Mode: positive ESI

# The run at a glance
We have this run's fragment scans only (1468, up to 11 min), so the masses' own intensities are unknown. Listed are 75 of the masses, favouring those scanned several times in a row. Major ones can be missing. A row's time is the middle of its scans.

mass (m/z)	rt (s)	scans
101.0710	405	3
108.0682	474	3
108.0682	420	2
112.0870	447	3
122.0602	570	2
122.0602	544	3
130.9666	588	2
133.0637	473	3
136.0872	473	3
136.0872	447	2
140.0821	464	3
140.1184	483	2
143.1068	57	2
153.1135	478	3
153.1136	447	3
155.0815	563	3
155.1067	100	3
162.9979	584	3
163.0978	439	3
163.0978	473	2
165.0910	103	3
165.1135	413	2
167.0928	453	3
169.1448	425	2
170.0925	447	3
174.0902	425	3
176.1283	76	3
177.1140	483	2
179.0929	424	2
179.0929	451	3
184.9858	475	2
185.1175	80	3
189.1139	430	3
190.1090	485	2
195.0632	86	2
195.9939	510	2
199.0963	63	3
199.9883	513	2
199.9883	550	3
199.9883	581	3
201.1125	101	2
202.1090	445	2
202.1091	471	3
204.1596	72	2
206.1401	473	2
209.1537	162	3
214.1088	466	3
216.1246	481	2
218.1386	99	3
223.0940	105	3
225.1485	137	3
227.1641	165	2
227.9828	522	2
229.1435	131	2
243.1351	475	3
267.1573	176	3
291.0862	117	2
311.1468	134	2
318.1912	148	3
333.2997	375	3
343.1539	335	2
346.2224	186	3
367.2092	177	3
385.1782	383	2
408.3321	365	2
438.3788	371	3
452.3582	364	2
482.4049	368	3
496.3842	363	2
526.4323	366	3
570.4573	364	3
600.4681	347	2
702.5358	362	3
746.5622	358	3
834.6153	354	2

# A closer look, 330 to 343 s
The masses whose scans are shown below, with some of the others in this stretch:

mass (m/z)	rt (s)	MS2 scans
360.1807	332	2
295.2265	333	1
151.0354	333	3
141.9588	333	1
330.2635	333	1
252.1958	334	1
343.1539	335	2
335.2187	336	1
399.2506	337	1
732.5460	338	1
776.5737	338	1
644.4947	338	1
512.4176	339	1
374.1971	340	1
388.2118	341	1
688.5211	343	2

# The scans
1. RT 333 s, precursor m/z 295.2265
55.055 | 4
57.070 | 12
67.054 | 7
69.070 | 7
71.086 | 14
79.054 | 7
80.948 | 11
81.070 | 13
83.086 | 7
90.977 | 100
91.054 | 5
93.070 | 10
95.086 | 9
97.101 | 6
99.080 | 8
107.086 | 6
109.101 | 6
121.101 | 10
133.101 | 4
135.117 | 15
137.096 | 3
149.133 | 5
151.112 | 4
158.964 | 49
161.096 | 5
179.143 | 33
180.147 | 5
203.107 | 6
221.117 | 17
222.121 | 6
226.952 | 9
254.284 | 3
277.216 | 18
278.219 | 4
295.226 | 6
Likely formula C18H30O3 ([M+H]+, ion C18H31O3+). Some main peaks are unassigned, so the spectrum may be mixed.

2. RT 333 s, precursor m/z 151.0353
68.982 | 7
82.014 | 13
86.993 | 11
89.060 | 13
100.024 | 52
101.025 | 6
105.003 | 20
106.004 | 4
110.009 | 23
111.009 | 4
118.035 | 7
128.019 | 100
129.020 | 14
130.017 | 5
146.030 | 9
Reads as magnesium adduct ion (MgC5H7N2O2+).

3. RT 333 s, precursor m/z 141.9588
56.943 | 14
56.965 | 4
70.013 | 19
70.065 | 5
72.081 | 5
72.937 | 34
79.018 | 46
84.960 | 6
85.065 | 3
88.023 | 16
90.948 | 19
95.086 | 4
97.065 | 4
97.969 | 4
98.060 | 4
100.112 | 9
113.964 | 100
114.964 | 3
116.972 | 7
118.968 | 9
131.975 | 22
Likely inorganic or metal-containing ion.

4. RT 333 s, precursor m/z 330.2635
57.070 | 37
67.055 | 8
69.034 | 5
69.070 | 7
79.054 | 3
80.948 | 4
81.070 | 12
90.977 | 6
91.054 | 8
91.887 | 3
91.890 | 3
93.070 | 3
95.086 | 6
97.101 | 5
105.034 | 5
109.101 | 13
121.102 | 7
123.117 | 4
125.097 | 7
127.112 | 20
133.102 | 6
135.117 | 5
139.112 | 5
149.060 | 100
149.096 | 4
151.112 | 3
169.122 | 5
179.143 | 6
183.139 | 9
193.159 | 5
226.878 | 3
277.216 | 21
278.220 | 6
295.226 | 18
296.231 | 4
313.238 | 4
Composition C18H36NO4+; not identified further.
Peak formulas, by exact mass:
- 57.070: C4H9+
- 67.055: C5H7+
- 69.034: C4H5O+
- 69.070: C5H9+
- 81.070: C6H9+
- 91.054: C7H7+
- 95.086: C7H11+
- 97.101: C7H13+
- 105.034: C7H5O+
- 109.101: C8H13+
- 121.102: C9H13+
- 125.097: C8H13O+
- 127.112: C8H15O+
- 133.102: C10H13+
- 135.117: C10H15+
- 139.112: C9H15O+
- 149.060: C9H9O2+
- 169.122: C10H17O2+
- 179.143: C12H19O+
- 183.139: C11H19O2+
- 277.216: C18H29O2+ loss of 2 H2O + NH3
- 295.226: C18H31O3+ loss of H2O + NH3

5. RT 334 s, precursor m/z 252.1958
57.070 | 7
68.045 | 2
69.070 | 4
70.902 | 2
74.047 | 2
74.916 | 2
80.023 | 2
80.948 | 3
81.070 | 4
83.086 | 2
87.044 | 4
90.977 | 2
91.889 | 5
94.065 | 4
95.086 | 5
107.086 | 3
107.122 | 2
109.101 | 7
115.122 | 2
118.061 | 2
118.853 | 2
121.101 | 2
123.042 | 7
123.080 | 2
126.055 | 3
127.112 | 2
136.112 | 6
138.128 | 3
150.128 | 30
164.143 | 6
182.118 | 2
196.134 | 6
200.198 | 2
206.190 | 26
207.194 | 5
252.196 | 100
Composition C15H26NO2+; not identified further.
Peak formulas, by exact mass:
- 57.070: C4H9+
- 69.070: C5H9+
- 81.070: C6H9+
- 83.086: C6H11+
- 87.044: C4H7O2+
- 94.065: C6H8N+
- 95.086: C7H11+
- 107.086: C8H11+
- 109.101: C8H13+
- 121.101: C9H13+
- 123.080: C8H11O+
- 126.055: C6H8NO2+
- 127.112: C8H15O+
- 136.112: C9H14N+
- 138.128: C9H16N+
- 150.128: C10H16N+
- 164.143: C11H18N+ loss of C4H8O2
- 182.118: C10H16NO2+ loss of C5H10
- 196.134: C11H18NO2+ loss of C4H8
- 206.190: C14H24N+ loss of CH2O2
- 252.196: C15H26NO2+ precursor

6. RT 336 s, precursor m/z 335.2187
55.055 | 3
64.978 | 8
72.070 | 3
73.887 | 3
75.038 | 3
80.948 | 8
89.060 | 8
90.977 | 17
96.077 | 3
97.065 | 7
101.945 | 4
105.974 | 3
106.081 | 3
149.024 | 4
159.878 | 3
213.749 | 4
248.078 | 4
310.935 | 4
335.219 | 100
Ion formula probably C18H32NaO4+. Another ion of the same compound would help confirm this.

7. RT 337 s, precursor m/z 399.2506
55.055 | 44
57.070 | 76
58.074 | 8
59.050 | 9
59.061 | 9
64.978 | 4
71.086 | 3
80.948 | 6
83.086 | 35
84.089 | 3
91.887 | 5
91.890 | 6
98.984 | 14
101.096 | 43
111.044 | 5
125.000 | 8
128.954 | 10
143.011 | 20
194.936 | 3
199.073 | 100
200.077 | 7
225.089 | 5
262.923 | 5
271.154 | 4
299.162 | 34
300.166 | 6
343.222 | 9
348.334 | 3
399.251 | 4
C18H39O7P, seen as [M+H]+; assigned to Tri(butoxyethyl)phosphate, CCCCOCCOP(=O)(OCCOCCCC)OCCOCCCC. Class: Organic phosphoric acids and derivatives.
Peak formulas, by exact mass:
- 55.055: C4H7+
- 57.070: C4H9+
- 59.050: C3H7O+
- 83.086: C6H11+
- 98.984: H4O4P+
- 101.096: C6H13O+
- 111.044: C6H7O2+
- 125.000: C2H6O4P+
- 143.011: C2H8O5P+
- 199.073: C6H16O5P+
- 225.089: C8H18O5P+
- 299.162: C12H28O6P+
- 399.251: C18H40O7P+ precursor
Possible structures for C18H39O7P [M+H]+ (probability):
- Tri(butoxyethyl)phosphate, CCCCOCCOP(=O)(OCCOCCCC)OCCOCCCC: 0.95
- something else: 0.05

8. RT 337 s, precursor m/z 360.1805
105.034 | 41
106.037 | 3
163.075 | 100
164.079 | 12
Tentatively Di(propylene glycol) dibenzoate, CC(COCC(C)OC(=O)c1ccccc1)OC(=O)c1ccccc1 (C20H22O5, [M+NH4]+). Class: Benzene and substituted derivatives.
Peak formulas, by exact mass:
- 105.034: C7H5O+
- 163.075: C10H11O2+
Possible structures for C20H22O5 [M+NH4]+ (probability):
- Di(propylene glycol) dibenzoate, CC(COCC(C)OC(=O)c1ccccc1)OC(=O)c1ccccc1: 0.63
- 2-(2-benzoyloxypropoxy)propyl benzoate, CC(COC(=O)c1ccccc1)OCC(C)OC(=O)c1ccccc1: 0.14
- 2-(1-benzoyloxypropan-2-yloxy)propyl benzoate, CC(COC(=O)c1ccccc1)OC(C)COC(=O)c1ccccc1: 0.06
- 3-(3-benzoyloxypropoxy)propyl benzoate, O=C(OCCCOCCCOC(=O)c1ccccc1)c1ccccc1: 0.04
- something else: 0.13

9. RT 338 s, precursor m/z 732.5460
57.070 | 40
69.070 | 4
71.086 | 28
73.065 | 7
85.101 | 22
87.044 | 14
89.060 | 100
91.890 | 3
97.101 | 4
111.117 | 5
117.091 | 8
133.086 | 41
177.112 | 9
Likely formula C36H74O13 ([M+NH4]+, ion C36H78NO13+). Class: Organooxygen compounds.
Peak formulas, by exact mass:
- 57.070: C4H9+
- 71.086: C5H11+
- 73.065: C4H9O+
- 85.101: C6H13+
- 87.044: C4H7O2+
- 89.060: C4H9O2+
- 111.117: C8H15+
- 117.091: C6H13O2+
- 133.086: C6H13O3+
- 177.112: C8H17O4+
Possible structures for C36H74O13 [M+NH4]+ (probability):
- CCCCCCCCCCCCOCCOCCOCCOCCOCCOCCOCCOCCOCCOCCOCCOCCO: 0.46
- something else: 0.54

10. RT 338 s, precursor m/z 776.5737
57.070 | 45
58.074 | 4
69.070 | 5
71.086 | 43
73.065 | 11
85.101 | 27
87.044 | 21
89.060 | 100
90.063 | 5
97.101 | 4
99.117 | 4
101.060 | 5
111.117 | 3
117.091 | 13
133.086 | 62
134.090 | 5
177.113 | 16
Likely formula C38H78O14 ([M+NH4]+, ion C38H82NO14+). Class: Organooxygen compounds.
Peak formulas, by exact mass:
- 57.070: C4H9+
- 69.070: C5H9+
- 71.086: C5H11+
- 73.065: C4H9O+
- 85.101: C6H13+
- 87.044: C4H7O2+
- 89.060: C4H9O2+
- 97.101: C7H13+
- 99.117: C7H15+
- 101.060: C5H9O2+
- 117.091: C6H13O2+
- 133.086: C6H13O3+
- 177.113: C8H17O4+
Possible structures for C38H78O14 [M+NH4]+ (probability):
- CCCCCCCCCCCCOCCOCCOCCOCCOCCOCCOCCOCCOCCOCCOCCOCCOCCO: 0.47
- something else: 0.53

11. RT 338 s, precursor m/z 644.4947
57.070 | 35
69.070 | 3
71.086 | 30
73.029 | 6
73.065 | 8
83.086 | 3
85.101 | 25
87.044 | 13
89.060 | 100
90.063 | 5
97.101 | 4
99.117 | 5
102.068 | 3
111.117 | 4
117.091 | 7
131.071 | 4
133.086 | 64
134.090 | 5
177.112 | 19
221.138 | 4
[M+NH4]+ of C32H66O11; a weak lead is CCCCCCCCCCCCOCCOCCOCCOCCOCCOCCOCCOCCOCCOCCO or something close to it. Class: Organooxygen compounds.
Peak formulas, by exact mass:
- 57.070: C4H9+
- 71.086: C5H11+
- 73.029: C3H5O2+
- 73.065: C4H9O+
- 85.101: C6H13+
- 87.044: C4H7O2+
- 89.060: C4H9O2+
- 99.117: C7H15+
- 111.117: C8H15+
- 117.091: C6H13O2+
- 133.086: C6H13O3+
- 177.112: C8H17O4+

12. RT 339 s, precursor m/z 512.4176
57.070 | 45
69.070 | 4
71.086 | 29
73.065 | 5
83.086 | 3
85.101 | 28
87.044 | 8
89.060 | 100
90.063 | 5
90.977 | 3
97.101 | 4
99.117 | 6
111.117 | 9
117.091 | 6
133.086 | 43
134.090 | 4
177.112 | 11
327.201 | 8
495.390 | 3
[M+NH4]+ of C26H54O8; a weak lead is Dodecylheptaglycol, CCCCCCCCCCCCOCCOCCOCCOCCOCCOCCOCCO or something close to it. Class: Organooxygen compounds.
Peak formulas, by exact mass:
- 57.070: C4H9+
- 69.070: C5H9+
- 71.086: C5H11+
- 73.065: C4H9O+
- 85.101: C6H13+
- 87.044: C4H7O2+
- 89.060: C4H9O2+
- 99.117: C7H15+
- 111.117: C8H15+
- 117.091: C6H13O2+
- 133.086: C6H13O3+
- 177.112: C8H17O4+
- 327.201: C14H31O8+

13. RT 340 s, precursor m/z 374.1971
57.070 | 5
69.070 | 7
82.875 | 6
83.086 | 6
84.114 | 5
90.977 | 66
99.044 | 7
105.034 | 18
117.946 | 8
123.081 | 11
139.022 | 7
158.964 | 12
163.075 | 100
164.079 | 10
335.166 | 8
Likely formula C21H24O5 ([M+NH4]+, ion C21H28NO5+). Class: Benzene and substituted derivatives.
Peak formulas, by exact mass:
- 57.070: C4H9+
- 69.070: C5H9+
- 83.086: C6H11+
- 99.044: C5H7O2+
- 105.034: C7H5O+
- 123.081: C8H11O+
- 163.075: C10H11O2+
Possible structures for C21H24O5 [M+NH4]+ (probability):
- CC(COC(C)C(C)OC(=O)c1ccccc1)OC(=O)c1ccccc1 (in silico): 0.16
- something else: 0.84

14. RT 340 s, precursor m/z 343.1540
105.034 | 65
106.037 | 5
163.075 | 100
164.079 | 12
Comes out with scan 8, and the two masses fit one molecule, C20H22O5, as [M+NH4]+ there and [M+H]+ here. Tentatively Di(propylene glycol) dibenzoate, CC(COCC(C)OC(=O)c1ccccc1)OC(=O)c1ccccc1 (C20H22O5, [M+H]+). Class: Benzene and substituted derivatives.
Peak formulas, by exact mass:
- 105.034: C7H5O+
- 163.075: C10H11O2+
Possible structures for C20H22O5 [M+H]+ (probability):
- Di(propylene glycol) dibenzoate, CC(COCC(C)OC(=O)c1ccccc1)OC(=O)c1ccccc1: 0.61
- 2-(2-benzoyloxypropoxy)propyl benzoate, CC(COC(=O)c1ccccc1)OCC(C)OC(=O)c1ccccc1: 0.11
- 3-(3-benzoyloxypropoxy)propyl benzoate, O=C(OCCCOCCCOC(=O)c1ccccc1)c1ccccc1: 0.10
- 2-(1-benzoyloxypropan-2-yloxy)propyl benzoate, CC(COC(=O)c1ccccc1)OC(C)COC(=O)c1ccccc1: 0.09
- something else: 0.09

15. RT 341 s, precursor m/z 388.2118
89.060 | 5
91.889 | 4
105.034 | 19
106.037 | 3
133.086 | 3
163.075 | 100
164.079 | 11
Ion formula probably C22H30NO5+.
Peak formulas, by exact mass:
- 105.034: C7H5O+
- 163.075: C10H11O2+

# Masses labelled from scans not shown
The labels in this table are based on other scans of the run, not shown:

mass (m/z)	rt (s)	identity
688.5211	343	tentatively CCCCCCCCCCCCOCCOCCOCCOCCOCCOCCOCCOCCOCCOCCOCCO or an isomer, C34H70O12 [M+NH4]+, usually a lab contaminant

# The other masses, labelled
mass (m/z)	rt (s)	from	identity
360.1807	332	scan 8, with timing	probably [M+NH4]+ of the molecule that gives 343.1539 (tentatively Di(propylene glycol) dibenzoate), usually a lab contaminant
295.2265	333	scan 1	probably C18H30O3 [M+H]+ (the spectrum may be mixed)
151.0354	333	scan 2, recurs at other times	probably a magnesium adduct ion (perhaps background, or a peak's tail)
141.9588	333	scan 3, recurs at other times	probably an inorganic or metal-containing ion (perhaps background, or a peak's tail)
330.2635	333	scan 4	C18H36NO4+
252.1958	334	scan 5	C15H26NO2+
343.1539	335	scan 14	tentatively Di(propylene glycol) dibenzoate, C20H22O5 [M+H]+, usually a lab contaminant
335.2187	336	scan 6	tentatively C18H32NaO4+
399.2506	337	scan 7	Tri(butoxyethyl)phosphate, C18H39O7P [M+H]+, usually a lab contaminant
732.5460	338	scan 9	probably C36H74O13 [M+NH4]+, in a PEG-type series, so probably a contaminant
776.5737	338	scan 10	probably C38H78O14 [M+NH4]+, in a PEG-type series, so probably a contaminant
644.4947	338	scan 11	tentatively CCCCCCCCCCCCOCCOCCOCCOCCOCCOCCOCCOCCOCCOCCO or an isomer, C32H66O11 [M+NH4]+, usually a lab contaminant
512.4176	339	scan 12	tentatively Dodecylheptaglycol or an isomer, C26H54O8 [M+NH4]+, usually a lab contaminant
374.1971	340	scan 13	probably C21H24O5 [M+NH4]+
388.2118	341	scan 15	tentatively C22H30NO5+

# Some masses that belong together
- At 335 s, 2 masses probably come from one molecule, tentatively Di(propylene glycol) dibenzoate (C20H22O5), usually a lab contaminant: 343.1539 [M+H]+ and 360.1807 [M+NH4]+.